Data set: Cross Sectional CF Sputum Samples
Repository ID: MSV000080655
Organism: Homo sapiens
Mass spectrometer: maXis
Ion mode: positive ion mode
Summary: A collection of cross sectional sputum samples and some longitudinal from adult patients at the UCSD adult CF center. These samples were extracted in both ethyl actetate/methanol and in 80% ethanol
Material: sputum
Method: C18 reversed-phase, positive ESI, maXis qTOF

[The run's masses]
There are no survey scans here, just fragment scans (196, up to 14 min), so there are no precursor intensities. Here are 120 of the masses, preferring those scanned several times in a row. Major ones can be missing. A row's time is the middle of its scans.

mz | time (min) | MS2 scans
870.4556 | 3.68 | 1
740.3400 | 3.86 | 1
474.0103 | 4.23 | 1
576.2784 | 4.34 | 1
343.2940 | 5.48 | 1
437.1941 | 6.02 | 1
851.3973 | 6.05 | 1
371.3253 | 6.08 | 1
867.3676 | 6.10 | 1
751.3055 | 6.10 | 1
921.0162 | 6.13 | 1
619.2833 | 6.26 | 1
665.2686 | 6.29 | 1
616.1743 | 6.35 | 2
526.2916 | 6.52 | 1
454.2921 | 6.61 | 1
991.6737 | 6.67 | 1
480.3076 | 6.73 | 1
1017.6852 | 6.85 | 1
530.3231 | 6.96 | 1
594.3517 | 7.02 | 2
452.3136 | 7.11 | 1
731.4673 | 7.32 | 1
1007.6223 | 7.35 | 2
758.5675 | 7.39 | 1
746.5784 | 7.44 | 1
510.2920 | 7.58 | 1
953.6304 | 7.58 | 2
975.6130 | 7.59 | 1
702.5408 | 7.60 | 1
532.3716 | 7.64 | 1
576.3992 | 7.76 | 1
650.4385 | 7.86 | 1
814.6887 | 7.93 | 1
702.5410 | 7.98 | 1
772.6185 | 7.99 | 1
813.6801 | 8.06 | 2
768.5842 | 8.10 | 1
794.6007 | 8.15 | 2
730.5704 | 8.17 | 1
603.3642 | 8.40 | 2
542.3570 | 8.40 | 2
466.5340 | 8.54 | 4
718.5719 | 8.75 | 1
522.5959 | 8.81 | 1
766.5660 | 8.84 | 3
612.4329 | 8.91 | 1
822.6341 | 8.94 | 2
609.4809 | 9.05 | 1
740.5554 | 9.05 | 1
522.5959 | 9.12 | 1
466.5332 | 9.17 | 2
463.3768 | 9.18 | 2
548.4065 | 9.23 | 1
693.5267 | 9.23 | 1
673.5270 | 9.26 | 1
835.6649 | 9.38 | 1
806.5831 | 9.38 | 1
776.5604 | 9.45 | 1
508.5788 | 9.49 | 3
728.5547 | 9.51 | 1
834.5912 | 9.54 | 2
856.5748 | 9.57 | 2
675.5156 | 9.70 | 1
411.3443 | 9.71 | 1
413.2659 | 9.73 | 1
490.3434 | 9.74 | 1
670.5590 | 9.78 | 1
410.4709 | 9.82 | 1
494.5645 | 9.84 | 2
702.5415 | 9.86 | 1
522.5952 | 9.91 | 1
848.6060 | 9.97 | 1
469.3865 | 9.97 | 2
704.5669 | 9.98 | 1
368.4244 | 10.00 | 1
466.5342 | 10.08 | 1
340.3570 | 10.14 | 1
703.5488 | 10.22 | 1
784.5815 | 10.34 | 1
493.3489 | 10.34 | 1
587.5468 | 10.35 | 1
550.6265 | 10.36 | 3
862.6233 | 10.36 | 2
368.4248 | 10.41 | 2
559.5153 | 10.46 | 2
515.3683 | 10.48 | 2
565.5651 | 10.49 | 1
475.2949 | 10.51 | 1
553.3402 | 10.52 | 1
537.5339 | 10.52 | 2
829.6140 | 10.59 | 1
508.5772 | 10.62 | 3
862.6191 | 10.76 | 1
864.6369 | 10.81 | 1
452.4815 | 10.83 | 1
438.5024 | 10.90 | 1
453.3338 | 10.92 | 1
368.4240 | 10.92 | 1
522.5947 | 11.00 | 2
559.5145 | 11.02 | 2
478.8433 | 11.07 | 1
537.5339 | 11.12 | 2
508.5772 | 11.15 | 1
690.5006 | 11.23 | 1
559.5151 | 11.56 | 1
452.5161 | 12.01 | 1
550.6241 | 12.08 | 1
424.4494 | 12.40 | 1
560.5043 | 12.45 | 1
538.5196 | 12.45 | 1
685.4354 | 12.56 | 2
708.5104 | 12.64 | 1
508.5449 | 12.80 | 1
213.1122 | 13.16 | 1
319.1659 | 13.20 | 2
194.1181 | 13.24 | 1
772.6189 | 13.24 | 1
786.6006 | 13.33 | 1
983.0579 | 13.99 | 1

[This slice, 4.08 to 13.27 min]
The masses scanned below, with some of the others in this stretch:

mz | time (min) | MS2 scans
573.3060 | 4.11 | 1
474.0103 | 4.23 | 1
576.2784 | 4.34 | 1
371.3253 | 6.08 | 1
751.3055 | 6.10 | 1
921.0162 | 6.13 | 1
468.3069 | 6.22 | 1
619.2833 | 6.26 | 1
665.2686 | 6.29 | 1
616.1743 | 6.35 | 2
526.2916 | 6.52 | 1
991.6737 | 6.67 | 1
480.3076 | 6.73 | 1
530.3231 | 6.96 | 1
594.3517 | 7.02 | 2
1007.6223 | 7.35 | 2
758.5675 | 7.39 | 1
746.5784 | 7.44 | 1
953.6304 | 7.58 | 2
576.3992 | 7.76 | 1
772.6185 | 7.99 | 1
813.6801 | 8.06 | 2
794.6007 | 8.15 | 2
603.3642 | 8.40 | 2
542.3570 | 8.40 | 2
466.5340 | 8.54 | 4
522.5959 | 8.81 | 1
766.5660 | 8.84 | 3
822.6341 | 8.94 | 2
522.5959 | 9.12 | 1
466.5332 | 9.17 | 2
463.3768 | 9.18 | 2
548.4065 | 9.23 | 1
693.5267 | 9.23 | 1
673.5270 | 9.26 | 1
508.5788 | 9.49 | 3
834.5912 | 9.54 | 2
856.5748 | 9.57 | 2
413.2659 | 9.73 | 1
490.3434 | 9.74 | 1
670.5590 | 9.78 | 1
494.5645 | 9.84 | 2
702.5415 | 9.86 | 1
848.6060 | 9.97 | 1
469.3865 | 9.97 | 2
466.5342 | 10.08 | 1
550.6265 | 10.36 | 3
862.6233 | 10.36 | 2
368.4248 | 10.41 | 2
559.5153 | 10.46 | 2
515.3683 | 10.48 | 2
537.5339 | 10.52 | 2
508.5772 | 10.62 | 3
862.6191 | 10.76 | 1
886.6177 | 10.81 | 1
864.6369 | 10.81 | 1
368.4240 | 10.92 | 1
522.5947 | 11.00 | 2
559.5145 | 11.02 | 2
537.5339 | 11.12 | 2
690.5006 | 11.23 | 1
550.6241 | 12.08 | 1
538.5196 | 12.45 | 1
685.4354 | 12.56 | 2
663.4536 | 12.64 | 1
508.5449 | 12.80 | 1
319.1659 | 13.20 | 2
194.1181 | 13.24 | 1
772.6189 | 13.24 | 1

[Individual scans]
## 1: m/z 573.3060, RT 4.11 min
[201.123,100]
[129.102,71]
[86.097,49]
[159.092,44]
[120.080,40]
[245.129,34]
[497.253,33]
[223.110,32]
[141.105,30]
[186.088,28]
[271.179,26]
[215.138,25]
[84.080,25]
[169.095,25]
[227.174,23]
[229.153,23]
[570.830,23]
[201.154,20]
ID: Small ions: 120.080 C8H10N+, 86.097 C5H12N+, 84.080 C5H10N+. Possible markers: 120.080 (phenylalanine immonium), 86.097 (leucine or isoleucine immonium), 84.080 (lysine or pipecolate immonium).

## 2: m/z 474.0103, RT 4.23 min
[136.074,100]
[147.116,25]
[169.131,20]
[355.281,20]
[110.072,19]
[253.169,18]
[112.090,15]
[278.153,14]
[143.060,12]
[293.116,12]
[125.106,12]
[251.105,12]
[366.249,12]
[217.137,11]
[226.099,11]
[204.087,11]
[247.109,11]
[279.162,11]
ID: Small ions: 143.060 C9H7N2+.

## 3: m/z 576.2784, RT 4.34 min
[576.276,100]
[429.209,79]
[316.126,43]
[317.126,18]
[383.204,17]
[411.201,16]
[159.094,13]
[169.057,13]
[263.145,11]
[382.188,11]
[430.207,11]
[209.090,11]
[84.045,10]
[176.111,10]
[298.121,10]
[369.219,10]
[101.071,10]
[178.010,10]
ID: Small ions: 101.071 C4H9N2O+, 84.045 C4H6NO+.

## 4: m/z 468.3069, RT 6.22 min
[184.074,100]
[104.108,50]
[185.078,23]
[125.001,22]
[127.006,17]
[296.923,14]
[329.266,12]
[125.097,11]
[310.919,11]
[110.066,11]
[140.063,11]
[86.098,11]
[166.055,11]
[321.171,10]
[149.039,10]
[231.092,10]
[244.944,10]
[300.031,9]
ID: Fragments are those of a lysophosphatidylcholine. Mass fits LPC 14:0, C22H46NO7P, as [M+H]+. The spectrum gives chain length, not branching or attachment site.
Annotated peaks:
184.074 = C5H15NO4P+

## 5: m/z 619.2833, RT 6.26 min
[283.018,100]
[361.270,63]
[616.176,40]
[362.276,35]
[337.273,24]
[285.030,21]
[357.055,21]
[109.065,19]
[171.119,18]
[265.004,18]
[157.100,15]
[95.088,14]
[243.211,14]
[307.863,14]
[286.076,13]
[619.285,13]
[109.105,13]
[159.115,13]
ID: Small ions: 157.100 C12H13+.

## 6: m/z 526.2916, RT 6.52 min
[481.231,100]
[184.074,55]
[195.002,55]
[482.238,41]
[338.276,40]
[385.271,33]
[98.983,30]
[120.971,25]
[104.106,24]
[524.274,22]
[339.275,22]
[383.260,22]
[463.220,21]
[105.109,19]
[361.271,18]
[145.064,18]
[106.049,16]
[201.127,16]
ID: Mass differences fit C2H8NO4P to 385.271. Small ions: 106.049 C3H8NO3+, 104.106 C5H14NO+. Possible markers: 104.106 (choline).

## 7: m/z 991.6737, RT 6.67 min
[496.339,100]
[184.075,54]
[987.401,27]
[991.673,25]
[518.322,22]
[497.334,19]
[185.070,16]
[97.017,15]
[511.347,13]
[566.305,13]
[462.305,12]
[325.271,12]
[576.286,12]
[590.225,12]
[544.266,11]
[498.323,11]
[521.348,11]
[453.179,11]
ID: Tentative composition C48H101N2O14P2+. This ion alone may not settle the call. Estimated probability 0.74.
Annotated peaks:
184.075 = C12H10NO+
185.070 = C11H9N2O+
518.322 = C26H49NO7P+
991.673 = C48H101N2O14P2+ (precursor)

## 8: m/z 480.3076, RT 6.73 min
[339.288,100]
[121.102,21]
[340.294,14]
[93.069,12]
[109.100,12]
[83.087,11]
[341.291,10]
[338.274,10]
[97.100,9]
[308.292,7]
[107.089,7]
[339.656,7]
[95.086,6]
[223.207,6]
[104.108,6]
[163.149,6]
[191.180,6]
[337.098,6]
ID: Ion formula C23H47NO7P+; adduct and structure open. Estimated probability 0.99. Likely class: Glycerophospholipids.
Annotated peaks:
93.069 = C7H9+
95.086 = C7H11+
97.100 = C7H13+
104.108 = C5H14NO+
109.100 = C8H13+
121.102 = C9H13+
163.149 = C12H19+
191.180 = C14H23+
223.207 = C15H27O+
339.288 = C21H39O3+

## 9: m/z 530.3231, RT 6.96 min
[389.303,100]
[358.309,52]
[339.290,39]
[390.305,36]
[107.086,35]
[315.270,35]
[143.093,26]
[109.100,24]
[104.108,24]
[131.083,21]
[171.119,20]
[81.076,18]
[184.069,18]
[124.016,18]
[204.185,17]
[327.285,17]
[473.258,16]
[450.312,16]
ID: Ion formula C27H49NO7P+; adduct and structure open.

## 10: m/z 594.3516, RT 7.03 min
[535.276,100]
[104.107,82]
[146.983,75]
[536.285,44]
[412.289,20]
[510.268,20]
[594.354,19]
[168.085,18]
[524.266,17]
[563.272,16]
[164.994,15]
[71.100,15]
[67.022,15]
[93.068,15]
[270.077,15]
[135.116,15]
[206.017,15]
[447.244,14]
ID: Probably LPC 22:4, C30H54NO7P, as [M+Na]+. Estimated probability 0.74.
Annotated peaks:
104.107 = C5H14NO+
135.116 = C10H15+
146.983 = C2H5NaO4P+
510.268 = C25H44NaO7P+•
535.276 = C27H45NaO7P+ loss of C3H9N
536.285 = C27H46NaO7P+•
594.354 = C30H54NNaO7P+ (precursor)

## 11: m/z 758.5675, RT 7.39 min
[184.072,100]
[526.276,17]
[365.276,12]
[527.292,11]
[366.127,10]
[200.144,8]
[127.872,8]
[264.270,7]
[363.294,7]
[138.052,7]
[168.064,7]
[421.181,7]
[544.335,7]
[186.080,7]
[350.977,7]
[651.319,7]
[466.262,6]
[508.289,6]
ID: Ion C42H81NO8P+, likely [M+H]+ of C42H80NO8P; structure open. Estimated probability 1.00. Likely class: Glycerophospholipids.
Annotated peaks:
184.072 = C5H15NO4P+
200.144 = C14H18N+
264.270 = C18H34N+

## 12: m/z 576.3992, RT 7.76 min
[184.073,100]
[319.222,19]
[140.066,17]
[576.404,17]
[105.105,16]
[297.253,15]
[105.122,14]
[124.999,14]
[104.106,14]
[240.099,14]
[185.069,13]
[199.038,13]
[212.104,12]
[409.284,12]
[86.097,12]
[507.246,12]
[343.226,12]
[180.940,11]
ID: Lipid: LPC 22:2 (C30H58NO7P, [M+H]+). The chain is known only by its carbons and double bonds.
Annotated peaks:
86.097 = C5H12N+
104.106 = C5H14NO+
124.999 = C2H6O4P+
184.073 = C5H15NO4P+
185.069 = C8H11NO4+•
199.038 = C12H7O3+
212.104 = C7H19NO4P+
240.099 = C8H19NO5P+
343.226 = C15H36O6P+
576.404 = C30H59NO7P+ (precursor)

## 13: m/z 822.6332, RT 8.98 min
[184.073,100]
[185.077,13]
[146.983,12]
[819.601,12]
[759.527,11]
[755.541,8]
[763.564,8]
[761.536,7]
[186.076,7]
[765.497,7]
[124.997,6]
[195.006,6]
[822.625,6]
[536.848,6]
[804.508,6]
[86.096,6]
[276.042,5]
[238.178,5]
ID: [M+H]+ of PC O-40:5, C48H88NO7P. Estimated probability 0.91.
Annotated peaks:
86.096 = C5H12N+
184.073 = C5H15NO4P+
276.042 = C13H11NO4P+
763.564 = C45H80O7P+ loss of C3H9N

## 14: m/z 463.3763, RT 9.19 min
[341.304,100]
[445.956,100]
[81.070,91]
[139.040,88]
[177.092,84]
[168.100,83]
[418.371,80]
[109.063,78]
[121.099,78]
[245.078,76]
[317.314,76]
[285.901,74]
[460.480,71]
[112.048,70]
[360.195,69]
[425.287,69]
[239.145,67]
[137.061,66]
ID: Tentative composition C29H51O4+. This scan alone may not settle the call. Much of the strong signal is not assigned to this ion.

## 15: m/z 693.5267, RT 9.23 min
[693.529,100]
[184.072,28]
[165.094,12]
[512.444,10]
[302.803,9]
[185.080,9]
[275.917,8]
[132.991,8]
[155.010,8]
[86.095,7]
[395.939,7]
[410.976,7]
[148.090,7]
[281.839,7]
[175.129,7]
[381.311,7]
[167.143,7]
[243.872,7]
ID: Small ions: 86.095 C5H12N+.

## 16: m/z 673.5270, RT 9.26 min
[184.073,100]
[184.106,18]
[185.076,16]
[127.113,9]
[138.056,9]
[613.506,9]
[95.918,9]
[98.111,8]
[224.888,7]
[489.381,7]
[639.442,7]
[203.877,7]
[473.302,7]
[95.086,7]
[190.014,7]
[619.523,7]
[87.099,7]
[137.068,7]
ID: Level 3: SM 32:2;O2 | C37H73N2O6P | [M+H]+. Only the total of carbons and double bonds is known.
Annotated peaks:
95.086 = C7H11+
138.056 = C7H8NO2+
184.073 = C5H15NO4P+
473.302 = C25H46O6P+
489.381 = C26H54N2O4P+
613.506 = C35H70N2O4P+ loss of C2H4O2

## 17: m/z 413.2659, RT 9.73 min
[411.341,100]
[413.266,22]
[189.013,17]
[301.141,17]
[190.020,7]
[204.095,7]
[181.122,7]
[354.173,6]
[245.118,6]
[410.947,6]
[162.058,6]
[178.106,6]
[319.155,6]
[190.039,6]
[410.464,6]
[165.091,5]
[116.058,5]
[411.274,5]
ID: Ion formula C24H38NaO4+; adduct and structure open. This scan alone may not settle the call. Much of the strong signal is not assigned to this ion.

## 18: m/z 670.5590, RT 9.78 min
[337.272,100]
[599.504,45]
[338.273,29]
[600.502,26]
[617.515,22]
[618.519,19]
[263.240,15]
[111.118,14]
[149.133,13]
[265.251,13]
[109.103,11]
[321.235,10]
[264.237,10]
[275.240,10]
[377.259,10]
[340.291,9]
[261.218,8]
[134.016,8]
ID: Small ions: 149.133 C11H17+.

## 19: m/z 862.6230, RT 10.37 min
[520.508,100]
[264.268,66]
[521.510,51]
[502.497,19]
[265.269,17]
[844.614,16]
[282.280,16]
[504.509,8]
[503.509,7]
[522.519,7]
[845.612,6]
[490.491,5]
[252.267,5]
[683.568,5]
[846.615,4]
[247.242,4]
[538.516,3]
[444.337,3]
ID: Lipid Hex2Cer 18:1;O2/16:0 (C46H87NO13, [M+H]+), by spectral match. Double-bond positions are not determined. Belongs to dihexosylceramide.
Annotated peaks:
247.242 = C18H31+
252.267 = C17H34N+
264.268 = C18H34N+
282.280 = C18H36NO+
502.497 = C34H64NO+
520.508 = C34H66NO2+
538.516 = C34H68NO3+
844.614 = C46H86NO12+ loss of H2O

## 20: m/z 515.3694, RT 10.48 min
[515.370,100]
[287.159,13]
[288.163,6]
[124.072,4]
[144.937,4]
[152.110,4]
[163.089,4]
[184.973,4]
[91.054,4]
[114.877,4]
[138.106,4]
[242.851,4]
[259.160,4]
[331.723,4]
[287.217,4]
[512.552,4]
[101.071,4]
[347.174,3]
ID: Small ions: 101.071 C4H9N2O+, 91.054 C7H7+. Possible markers: 91.054 (benzyl or tropylium).

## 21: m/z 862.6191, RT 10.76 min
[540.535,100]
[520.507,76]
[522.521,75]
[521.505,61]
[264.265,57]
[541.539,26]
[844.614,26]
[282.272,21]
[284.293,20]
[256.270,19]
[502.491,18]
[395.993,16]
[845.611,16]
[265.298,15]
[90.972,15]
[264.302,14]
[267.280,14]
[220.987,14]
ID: Tentative composition C46H88NO13+.

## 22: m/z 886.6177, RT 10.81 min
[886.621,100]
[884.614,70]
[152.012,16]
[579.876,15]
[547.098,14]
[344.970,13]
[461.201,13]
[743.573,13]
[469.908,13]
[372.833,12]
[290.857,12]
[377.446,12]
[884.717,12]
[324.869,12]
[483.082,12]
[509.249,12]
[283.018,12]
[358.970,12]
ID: Tentative composition C46H89NNaO13+. This ion alone may not settle the call.

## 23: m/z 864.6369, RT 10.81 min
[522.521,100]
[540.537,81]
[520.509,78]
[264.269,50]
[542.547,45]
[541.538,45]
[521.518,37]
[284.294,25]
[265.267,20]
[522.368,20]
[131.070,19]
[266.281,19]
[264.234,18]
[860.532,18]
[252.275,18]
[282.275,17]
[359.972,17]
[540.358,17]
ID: Ion C46H90NO13+, likely [M+H]+ of C46H89NO13; structure open. Estimated probability 0.74. Likely class: Sphingolipids.
Annotated peaks:
131.070 = C6H11O3+
264.269 = C18H34N+
284.294 = C18H38NO+
520.509 = C34H66NO2+
522.521 = C34H68NO2+
540.537 = C34H70NO3+
542.547 = C34H72NO3+

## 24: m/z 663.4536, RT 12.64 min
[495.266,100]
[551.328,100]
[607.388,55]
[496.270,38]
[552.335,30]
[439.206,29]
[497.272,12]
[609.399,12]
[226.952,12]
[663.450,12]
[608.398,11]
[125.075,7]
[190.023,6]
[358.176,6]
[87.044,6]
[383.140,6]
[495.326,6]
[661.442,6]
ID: Level 3: C42H63O4P | [M+H]+ | Tris(2,4-di-tert-butylphenyl)phosphate or isomer | CC(C)(C)c1ccc(OP(=O)(Oc2ccc(C(C)(C)C)cc2C(C)(C)C)Oc2ccc(C(C)(C)C)cc2C(C)(C)C)c(C(C)(C)C)c1. (Organic acids and derivatives > Organic phosphoric acids and derivatives).
Annotated peaks:
383.140 = C22H24O4P+
439.206 = C26H32O4P+
495.266 = C30H40O4P+
551.328 = C34H48O4P+
552.335 = C34H49O4P+•
607.388 = C38H56O4P+ loss of C4H8
608.398 = C38H57O4P+•
663.450 = C42H64O4P+ (precursor)

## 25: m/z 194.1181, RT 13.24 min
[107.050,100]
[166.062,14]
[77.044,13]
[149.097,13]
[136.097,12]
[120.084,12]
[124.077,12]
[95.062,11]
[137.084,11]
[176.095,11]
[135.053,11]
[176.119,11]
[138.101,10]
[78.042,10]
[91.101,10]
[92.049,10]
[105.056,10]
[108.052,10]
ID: Ion C11H16NO2+, likely [M+H]+ of C11H15NO2; structure open.

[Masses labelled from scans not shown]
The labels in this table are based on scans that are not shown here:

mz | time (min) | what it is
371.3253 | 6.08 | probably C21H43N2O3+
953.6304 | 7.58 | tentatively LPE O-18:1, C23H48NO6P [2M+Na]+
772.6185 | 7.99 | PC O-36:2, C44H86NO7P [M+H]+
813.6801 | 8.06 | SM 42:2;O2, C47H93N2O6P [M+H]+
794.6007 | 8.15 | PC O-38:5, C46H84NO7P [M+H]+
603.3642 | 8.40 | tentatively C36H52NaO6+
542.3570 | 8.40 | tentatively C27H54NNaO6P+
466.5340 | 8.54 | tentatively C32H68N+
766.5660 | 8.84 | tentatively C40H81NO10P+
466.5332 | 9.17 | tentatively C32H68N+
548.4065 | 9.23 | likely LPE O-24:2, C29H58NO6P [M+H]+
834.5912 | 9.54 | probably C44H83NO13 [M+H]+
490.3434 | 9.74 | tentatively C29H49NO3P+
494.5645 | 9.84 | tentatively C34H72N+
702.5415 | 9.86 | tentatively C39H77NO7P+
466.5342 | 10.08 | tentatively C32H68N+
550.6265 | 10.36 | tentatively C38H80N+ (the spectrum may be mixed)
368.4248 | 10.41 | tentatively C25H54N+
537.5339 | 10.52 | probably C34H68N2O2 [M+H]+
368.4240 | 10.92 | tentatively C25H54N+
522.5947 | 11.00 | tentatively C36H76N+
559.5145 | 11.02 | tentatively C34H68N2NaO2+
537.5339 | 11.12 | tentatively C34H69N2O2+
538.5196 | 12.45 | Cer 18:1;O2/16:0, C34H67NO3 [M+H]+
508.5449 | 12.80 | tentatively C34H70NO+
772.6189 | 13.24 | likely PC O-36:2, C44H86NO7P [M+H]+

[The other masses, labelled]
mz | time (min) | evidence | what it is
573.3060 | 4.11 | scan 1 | unknown
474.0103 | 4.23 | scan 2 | unknown
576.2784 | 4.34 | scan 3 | unknown
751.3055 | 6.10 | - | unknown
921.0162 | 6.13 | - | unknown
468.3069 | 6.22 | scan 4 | LPC 14:0, C22H46NO7P [M+H]+
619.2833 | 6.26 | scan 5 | unknown
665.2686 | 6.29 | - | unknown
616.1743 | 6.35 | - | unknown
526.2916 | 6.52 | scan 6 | unknown
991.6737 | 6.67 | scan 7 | tentatively C48H101N2O14P2+
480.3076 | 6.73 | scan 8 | C23H47NO7P+
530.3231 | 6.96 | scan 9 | probably C27H49NO7P+
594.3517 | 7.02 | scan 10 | likely LPC 22:4, C30H54NO7P [M+Na]+
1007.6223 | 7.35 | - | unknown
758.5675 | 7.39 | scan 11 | probably C42H80NO8P [M+H]+
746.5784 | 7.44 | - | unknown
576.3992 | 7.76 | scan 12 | LPC 22:2, C30H58NO7P [M+H]+
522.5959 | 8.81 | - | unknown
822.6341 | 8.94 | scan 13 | PC O-40:5, C48H88NO7P [M+H]+
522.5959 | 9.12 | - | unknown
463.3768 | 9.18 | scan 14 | tentatively C29H51O4+ (the spectrum may be mixed)
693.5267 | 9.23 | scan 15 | unknown
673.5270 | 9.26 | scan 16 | SM 32:2;O2, C37H73N2O6P [M+H]+
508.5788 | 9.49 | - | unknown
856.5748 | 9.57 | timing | probably [M+Na]+ of the molecule that gives 834.5912 (C44H83NO13)
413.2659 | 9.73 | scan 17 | probably C24H38NaO4+ (the spectrum may be mixed)
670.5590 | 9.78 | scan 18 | unknown
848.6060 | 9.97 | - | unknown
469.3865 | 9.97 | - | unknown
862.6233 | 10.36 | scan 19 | putatively Hex2Cer 18:1;O2/16:0, C46H87NO13 [M+H]+
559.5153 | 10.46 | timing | probably [M+Na]+ of the molecule that gives 537.5339 (C34H68N2O2)
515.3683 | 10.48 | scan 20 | unknown
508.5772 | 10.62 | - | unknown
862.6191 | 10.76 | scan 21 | tentatively C46H88NO13+
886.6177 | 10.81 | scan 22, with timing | probably [M+Na]+ of the molecule that gives 864.6369 (C46H89NO13)
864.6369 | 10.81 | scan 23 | probably C46H89NO13 [M+H]+
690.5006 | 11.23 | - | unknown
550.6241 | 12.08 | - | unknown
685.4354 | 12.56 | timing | probably [M+Na]+ of the molecule that gives 663.4536 (tentatively Tris(2,4-di-tert-butylphenyl)phosphate or an isomer), usually a lab contaminant
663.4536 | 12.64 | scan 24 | tentatively Tris(2,4-di-tert-butylphenyl)phosphate or an isomer, C42H63O4P [M+H]+, usually a lab contaminant
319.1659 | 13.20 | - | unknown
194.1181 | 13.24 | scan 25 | probably C11H15NO2 [M+H]+

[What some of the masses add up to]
- At 9.54 min, 2 masses probably come from one molecule, C44H83NO13: 834.5912 [M+H]+ and 856.5748 [M+Na]+.
- At 10.52 min, 2 masses probably come from one molecule, C34H68N2O2: 537.5339 [M+H]+ and 559.5153 [M+Na]+.
- At 10.81 min, 2 masses probably come from one molecule, C46H89NO13: 864.6369 [M+H]+ and 886.6177 [M+Na]+.
- At 12.64 min, 2 masses probably come from one molecule, tentatively Tris(2,4-di-tert-butylphenyl)phosphate or an isomer (C42H63O4P), usually a lab contaminant: 663.4536 [M+H]+ and 685.4354 [M+Na]+.